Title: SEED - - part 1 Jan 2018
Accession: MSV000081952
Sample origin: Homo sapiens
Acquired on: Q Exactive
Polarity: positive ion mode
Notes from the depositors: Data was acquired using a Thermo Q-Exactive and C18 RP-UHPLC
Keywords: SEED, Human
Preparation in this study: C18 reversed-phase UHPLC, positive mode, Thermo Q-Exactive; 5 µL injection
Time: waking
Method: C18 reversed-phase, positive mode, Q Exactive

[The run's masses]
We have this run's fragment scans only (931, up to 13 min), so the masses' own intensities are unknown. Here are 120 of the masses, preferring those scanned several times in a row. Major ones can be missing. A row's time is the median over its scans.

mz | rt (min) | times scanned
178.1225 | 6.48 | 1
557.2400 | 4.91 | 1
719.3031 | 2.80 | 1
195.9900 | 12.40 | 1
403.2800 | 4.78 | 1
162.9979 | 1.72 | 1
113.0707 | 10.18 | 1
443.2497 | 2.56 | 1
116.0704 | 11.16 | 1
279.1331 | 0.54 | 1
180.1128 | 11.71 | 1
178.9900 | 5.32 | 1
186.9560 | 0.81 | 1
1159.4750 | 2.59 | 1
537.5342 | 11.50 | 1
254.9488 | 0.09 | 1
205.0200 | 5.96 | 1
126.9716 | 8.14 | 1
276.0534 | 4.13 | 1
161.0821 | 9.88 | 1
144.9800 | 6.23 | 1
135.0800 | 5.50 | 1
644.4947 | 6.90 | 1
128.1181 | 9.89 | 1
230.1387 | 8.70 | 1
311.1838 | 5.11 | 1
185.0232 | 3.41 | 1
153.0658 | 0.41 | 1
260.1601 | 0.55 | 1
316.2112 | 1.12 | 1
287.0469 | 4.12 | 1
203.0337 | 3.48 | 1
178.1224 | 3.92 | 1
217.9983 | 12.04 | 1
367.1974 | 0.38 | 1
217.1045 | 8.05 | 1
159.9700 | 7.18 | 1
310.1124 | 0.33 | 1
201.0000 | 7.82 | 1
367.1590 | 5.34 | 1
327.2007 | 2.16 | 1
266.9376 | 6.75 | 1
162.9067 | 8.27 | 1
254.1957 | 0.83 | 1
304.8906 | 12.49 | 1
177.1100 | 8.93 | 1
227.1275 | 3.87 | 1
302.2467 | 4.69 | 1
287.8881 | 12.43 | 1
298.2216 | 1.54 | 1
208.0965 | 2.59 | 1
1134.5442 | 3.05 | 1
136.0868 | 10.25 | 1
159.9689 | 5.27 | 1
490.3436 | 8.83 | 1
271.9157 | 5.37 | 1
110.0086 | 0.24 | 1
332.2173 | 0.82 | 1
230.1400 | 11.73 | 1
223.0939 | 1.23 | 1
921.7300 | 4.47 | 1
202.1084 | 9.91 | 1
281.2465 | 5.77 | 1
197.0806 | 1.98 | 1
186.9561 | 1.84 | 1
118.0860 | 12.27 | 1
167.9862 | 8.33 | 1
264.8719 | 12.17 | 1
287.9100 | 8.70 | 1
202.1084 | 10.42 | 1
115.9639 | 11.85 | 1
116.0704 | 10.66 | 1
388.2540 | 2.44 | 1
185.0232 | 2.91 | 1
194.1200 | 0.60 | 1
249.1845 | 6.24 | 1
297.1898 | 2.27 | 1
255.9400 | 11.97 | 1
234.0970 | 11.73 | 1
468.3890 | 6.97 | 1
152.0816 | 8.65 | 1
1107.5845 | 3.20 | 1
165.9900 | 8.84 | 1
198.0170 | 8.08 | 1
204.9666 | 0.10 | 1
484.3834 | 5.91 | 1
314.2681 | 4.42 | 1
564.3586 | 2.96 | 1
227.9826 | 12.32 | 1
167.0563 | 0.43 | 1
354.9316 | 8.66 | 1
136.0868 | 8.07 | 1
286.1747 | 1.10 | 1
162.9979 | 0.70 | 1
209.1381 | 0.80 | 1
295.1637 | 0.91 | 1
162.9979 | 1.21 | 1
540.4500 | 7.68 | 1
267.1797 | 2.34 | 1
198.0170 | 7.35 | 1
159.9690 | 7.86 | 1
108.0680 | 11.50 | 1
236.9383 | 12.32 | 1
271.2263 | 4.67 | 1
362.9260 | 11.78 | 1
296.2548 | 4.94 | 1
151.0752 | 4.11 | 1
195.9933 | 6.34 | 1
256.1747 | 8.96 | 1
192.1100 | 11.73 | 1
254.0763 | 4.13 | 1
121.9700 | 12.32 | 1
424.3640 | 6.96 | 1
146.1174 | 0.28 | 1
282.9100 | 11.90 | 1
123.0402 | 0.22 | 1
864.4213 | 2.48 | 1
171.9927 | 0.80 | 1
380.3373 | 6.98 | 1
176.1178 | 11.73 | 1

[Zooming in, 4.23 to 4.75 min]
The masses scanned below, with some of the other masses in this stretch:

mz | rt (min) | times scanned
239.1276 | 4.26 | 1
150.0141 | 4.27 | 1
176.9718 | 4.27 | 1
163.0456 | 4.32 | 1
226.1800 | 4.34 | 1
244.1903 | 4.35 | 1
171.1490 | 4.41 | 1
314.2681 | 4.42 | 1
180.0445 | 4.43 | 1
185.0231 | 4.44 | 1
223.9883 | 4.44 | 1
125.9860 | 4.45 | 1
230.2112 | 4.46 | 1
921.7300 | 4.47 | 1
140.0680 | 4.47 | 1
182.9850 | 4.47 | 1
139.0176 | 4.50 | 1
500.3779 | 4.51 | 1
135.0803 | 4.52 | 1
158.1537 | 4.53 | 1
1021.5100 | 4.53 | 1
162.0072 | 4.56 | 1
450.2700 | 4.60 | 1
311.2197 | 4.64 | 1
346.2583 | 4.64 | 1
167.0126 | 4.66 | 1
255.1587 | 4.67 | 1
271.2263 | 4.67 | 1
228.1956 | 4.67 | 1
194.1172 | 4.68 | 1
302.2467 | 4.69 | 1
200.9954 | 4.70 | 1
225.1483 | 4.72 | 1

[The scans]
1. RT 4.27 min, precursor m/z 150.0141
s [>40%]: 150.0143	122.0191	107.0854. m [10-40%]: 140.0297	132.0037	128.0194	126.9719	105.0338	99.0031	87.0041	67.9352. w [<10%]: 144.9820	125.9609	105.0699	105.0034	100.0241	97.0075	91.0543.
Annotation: Likely magnesium adduct ion: MgC4H7O3Na+. (p = 0.51)

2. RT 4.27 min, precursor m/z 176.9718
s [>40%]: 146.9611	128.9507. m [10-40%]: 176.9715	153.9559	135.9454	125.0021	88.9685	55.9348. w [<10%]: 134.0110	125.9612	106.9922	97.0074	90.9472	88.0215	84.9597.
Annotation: Likely inorganic or metal-containing ion. (p = 0.80)

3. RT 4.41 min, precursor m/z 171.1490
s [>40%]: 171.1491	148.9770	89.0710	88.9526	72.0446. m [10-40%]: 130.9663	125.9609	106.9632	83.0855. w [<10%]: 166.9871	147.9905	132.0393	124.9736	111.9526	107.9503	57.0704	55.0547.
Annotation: Composition C9H19N2O+; not identified further.

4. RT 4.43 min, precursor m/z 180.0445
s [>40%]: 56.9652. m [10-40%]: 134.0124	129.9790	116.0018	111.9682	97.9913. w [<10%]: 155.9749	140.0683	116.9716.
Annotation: Likely calcium adduct ion: CaC6H10N3O+. (p = 0.52)

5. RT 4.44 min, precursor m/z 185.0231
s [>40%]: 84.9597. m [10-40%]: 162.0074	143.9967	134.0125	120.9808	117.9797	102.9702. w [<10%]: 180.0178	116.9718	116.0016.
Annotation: Likely calcium adduct ion: CaC5H9N2O3+. (p = 0.93)

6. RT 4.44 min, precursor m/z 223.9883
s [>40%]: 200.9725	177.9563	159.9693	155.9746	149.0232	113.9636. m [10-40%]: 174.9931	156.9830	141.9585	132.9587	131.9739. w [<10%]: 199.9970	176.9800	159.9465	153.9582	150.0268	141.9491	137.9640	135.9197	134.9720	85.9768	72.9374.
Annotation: Likely inorganic or metal-containing ion. (p = 0.80)

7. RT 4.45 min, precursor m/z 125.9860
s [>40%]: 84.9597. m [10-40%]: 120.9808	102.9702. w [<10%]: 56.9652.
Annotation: Likely calcium adduct ion: CaC3H4NO2+. (p = 0.65)

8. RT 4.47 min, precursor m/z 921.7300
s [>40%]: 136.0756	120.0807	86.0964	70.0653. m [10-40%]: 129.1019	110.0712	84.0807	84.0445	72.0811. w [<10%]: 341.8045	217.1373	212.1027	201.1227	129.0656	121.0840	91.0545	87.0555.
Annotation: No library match. No confident formula. Low-mass fragments fit 136.0756 C8H10NO+, 129.1019 C6H13N2O+, 129.0656 C5H9N2O2+, 120.0807 C8H10N+, 110.0712 C5H8N3+, 91.0545 C7H7+, 87.0555 C3H7N2O+, 86.0964 C5H12N+, 84.0807 C5H10N+, 84.0445 C4H6NO+, 72.0811 C4H10N+, 70.0653 C4H8N+. Often a marker: 136.0756 (tyrosine immonium), 120.0807 (phenylalanine immonium), 110.0712 (histidine immonium); isomers are possible.

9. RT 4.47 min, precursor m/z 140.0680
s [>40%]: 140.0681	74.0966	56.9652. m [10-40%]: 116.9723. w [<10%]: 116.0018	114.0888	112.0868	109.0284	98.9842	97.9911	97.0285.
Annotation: Composition C5H11NNaO2+; not identified further. Another ion of the same compound would help confirm this. Some main peaks are unassigned, so the spectrum may be mixed.

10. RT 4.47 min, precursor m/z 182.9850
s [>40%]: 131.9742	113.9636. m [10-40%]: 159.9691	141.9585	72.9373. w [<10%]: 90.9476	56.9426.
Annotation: Likely inorganic or metal-containing ion. (p = 0.80)

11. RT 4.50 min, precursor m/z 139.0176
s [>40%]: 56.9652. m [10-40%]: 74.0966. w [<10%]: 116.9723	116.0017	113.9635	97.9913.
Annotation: Likely inorganic or metal-containing ion. (p = 0.80)

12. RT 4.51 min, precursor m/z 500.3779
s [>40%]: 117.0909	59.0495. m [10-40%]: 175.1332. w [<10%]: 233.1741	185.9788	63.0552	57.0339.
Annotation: Likely PPG (8), CC(O)COC(C)COC(C)COC(C)COC(C)COC(C)COC(C)COC(C)CO (C24H50O9, [M+NH4]+). (p = 0.72). Class: Organooxygen compounds.
Structure candidates for C24H50O9 [M+NH4]+, most likely first: PPG (8), CC(O)COC(C)COC(C)COC(C)COC(C)COC(C)COC(C)COC(C)CO (72%) | CC(O)COC(C)COC(C)COC(C)COCC(C)OCC(C)OCC(C)OCC(C)O (6%) | other (22%)
Peak assignments: 233.1741 C12H25O4+ | 175.1332 C9H19O3+ | 117.0909 C6H13O2+ | 59.0495 C3H7O+ | 57.0339 C3H5O+

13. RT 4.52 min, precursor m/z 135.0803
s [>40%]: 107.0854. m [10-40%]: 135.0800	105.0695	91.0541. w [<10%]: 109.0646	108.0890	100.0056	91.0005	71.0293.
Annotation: Likely formula C9H10O ([M+H]+, ion C9H11O+). (p = 0.87). Class: Benzene and substituted derivatives.
Structure candidates for C9H10O [M+H]+, most likely first: 3,4-Dimethylbenzaldehyde, Cc1ccc(C=O)cc1C (15%) | 2,4-Dimethylbenzaldehyde, Cc1ccc(C=O)c(C)c1 (7%) | 3,5-Dimethylbenzaldehyde, Cc1cc(C)cc(C=O)c1 (4%) | other (74%)
Peak assignments: 135.0800 C9H11O+ precursor | 109.0646 C7H9O+ (C2H2 lost) | 107.0854 C8H11+ (CO lost) | 105.0695 C8H9+ (CH2O lost) | 91.0541 C7H7+ (C2H4O lost)

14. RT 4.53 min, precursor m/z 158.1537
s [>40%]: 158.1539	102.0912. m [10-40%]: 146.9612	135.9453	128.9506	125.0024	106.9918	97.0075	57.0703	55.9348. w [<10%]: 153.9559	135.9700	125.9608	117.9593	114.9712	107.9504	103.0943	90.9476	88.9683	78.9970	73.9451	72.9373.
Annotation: Likely formula C9H19NO ([M+H]+, ion C9H20NO+).

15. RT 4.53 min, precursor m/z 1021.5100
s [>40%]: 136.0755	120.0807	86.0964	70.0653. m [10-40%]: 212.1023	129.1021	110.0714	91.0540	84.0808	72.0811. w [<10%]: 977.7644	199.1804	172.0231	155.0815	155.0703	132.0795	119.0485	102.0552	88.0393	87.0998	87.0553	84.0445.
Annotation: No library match. No confident formula. Low-mass fragments fit 155.0815 C7H11N2O2+, 136.0755 C8H10NO+, 129.1021 C6H13N2O+, 120.0807 C8H10N+, 110.0714 C5H8N3+, 102.0552 C4H8NO2+, 91.0540 C7H7+, 87.0553 C3H7N2O+, 86.0964 C5H12N+, 84.0808 C5H10N+, 84.0445 C4H6NO+, 72.0811 C4H10N+, 70.0653 C4H8N+. Often a marker: 136.0755 (tyrosine immonium), 120.0807 (phenylalanine immonium), 110.0714 (histidine immonium); isomers are possible.

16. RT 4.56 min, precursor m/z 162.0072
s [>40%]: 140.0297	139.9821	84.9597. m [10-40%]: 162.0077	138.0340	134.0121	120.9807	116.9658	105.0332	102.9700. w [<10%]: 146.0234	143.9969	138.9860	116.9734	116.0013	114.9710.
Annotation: Likely inorganic or metal-containing ion. (p = 0.80)

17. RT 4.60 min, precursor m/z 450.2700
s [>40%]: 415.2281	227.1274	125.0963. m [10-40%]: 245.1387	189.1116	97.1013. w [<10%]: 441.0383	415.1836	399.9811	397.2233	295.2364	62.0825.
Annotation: Best ion formula, uncertain: C21H40NO9+.
Peak assignments: 397.2233 C21H33O7+ (2 H2O + NH3 lost) | 245.1387 C12H21O5+ | 227.1274 C12H19O4+ | 189.1116 C9H17O4+ | 125.0963 C8H13O+ | 97.1013 C7H13+

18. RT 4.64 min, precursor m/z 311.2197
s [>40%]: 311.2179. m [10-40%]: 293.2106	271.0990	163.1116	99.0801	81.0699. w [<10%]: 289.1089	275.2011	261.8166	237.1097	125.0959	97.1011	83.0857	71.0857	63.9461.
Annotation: Best ion formula, uncertain: C16H32NaO4+. Another ion of the same compound would help confirm this.

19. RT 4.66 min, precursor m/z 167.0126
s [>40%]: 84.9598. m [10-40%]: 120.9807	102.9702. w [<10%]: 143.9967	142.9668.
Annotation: Likely calcium adduct ion: CaC5H7N2O2+. (p = 0.86)

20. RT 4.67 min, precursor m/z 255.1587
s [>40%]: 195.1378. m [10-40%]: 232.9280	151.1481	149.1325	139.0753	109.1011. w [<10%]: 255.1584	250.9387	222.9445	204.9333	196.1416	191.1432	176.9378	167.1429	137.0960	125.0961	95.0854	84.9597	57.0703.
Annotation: Likely formula C14H22O4 ([M+H]+, ion C14H23O4+). (p = 0.90).
Peak assignments: 255.1584 C14H23O4+ precursor | 195.1378 C12H19O2+ (C2H4O2 lost) | 191.1432 C13H19O+ (CH2O2 + H2O lost) | 167.1429 C11H19O+ (C3H4O3 lost) | 151.1481 C11H19+ (C3H4O4 lost) | 149.1325 C11H17+ (C3H6O4 lost) | 139.0753 C8H11O2+ (C6H12O2 lost) | 137.0960 C9H13O+ (C5H10O3 lost) | 125.0961 C8H13O+ (C6H10O3 lost) | 109.1011 C8H13+ (C6H10O4 lost) | 95.0854 C7H11+ (C7H12O4 lost) | 57.0703 C4H9+ (C10H14O4 lost)

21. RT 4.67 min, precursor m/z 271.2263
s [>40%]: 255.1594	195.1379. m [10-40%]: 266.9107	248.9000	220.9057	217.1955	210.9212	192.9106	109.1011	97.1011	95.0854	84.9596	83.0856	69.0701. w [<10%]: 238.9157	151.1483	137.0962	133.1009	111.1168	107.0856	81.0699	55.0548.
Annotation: Composition C16H31O3+; not identified further. A better scan would help confirm this. Some main peaks are unassigned, so the spectrum may be mixed.

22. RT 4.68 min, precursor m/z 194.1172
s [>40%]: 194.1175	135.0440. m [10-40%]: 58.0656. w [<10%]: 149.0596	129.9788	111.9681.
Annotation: [M]+ of C11H16NO2; best candidate, uncertain: (4-carboxyphenyl)methyl-trimethylazanium, C[N+](C)(C)Cc1ccc(C(=O)O)cc1. (p = 0.57).
Structure candidates for C11H16NO2 [M]+, most likely first: (4-carboxyphenyl)methyl-trimethylazanium, C[N+](C)(C)Cc1ccc(C(=O)O)cc1 (57%) | (3-carboxyphenyl)methyl-trimethylazanium, C[N+](C)(C)Cc1cccc(C(=O)O)c1 (6%) | other (37%)
Peak assignments: 194.1175 C11H16NO2+ precursor | 149.0596 C9H9O2+ (C2H7N lost) | 135.0440 C8H7O2+ (C3H9N lost) | 58.0656 C3H8N+ (C8H8O2 lost)

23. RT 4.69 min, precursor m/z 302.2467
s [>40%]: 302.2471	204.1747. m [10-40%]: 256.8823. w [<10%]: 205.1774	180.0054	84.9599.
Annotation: Composition C20H32NO+; not identified further. A better scan would help confirm this. (p = 0.98).
Peak assignments: 302.2471 C20H32NO+ precursor | 204.1747 C14H22N+ (C6H10O lost)

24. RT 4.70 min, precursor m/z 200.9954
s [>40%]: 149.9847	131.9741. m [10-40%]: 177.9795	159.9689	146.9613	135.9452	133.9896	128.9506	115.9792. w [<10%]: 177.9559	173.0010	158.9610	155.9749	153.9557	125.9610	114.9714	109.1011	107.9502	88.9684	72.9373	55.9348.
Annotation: Likely inorganic or metal-containing ion. (p = 0.80)

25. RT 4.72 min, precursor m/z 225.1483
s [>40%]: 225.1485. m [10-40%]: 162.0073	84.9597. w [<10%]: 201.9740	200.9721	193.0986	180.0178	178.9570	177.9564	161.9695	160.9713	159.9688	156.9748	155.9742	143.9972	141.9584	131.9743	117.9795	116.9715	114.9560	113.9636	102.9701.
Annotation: Best ion formula, uncertain: C13H21O3+. The call may need more than this one scan.

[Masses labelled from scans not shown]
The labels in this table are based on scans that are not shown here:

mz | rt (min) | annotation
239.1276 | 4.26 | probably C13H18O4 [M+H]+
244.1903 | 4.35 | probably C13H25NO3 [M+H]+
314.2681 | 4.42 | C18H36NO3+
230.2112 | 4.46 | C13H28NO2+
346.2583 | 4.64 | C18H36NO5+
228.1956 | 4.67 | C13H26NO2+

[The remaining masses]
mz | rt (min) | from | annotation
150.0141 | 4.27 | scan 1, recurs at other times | probably a magnesium adduct ion (perhaps background, or a peak's tail)
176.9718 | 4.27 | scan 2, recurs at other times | probably an inorganic or metal-containing ion (perhaps background, or a peak's tail)
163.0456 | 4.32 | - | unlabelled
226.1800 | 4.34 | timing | probably [M+H-H2O]+ of the molecule that gives 244.1903 (C13H25NO3)
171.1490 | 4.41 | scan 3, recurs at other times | probably C9H19N2O+ (perhaps background, or a peak's tail)
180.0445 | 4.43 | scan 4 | probably a calcium adduct ion
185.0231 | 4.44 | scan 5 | probably a calcium adduct ion
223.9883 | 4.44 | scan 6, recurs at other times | probably an inorganic or metal-containing ion (perhaps background, or a peak's tail)
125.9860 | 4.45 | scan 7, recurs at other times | probably a calcium adduct ion (perhaps background, or a peak's tail)
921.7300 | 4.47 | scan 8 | unlabelled
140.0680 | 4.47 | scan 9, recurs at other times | probably C5H11NNaO2+ (the spectrum may be mixed) (perhaps background, or a peak's tail)
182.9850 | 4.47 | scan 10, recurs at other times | probably an inorganic or metal-containing ion (perhaps background, or a peak's tail)
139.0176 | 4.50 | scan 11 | probably an inorganic or metal-containing ion
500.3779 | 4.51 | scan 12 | likely PPG (8), C24H50O9 [M+NH4]+, usually a lab contaminant
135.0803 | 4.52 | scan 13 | probably C9H10O [M+H]+
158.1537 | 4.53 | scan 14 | probably C9H19NO [M+H]+
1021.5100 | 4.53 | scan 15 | unlabelled
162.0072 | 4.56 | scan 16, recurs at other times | probably an inorganic or metal-containing ion (perhaps background, or a peak's tail)
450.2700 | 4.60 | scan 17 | tentatively C21H40NO9+
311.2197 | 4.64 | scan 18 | tentatively C16H32NaO4+
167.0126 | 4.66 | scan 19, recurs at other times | probably a calcium adduct ion (perhaps background, or a peak's tail)
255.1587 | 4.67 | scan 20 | probably C14H22O4 [M+H]+
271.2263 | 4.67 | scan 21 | probably C16H31O3+ (the spectrum may be mixed)
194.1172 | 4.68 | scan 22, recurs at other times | tentatively (4-carboxyphenyl)methyl-trimethylazanium, C11H16NO2 [M]+, usually a lab contaminant (perhaps background, or a peak's tail)
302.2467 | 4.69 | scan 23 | probably C20H32NO+
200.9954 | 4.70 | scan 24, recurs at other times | probably an inorganic or metal-containing ion (perhaps background, or a peak's tail)
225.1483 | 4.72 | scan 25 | tentatively C13H21O3+

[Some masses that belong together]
- At 4.35 min, 2 masses probably come from one molecule, C13H25NO3: 244.1903 [M+H]+ and 226.1800 [M+H-H2O]+.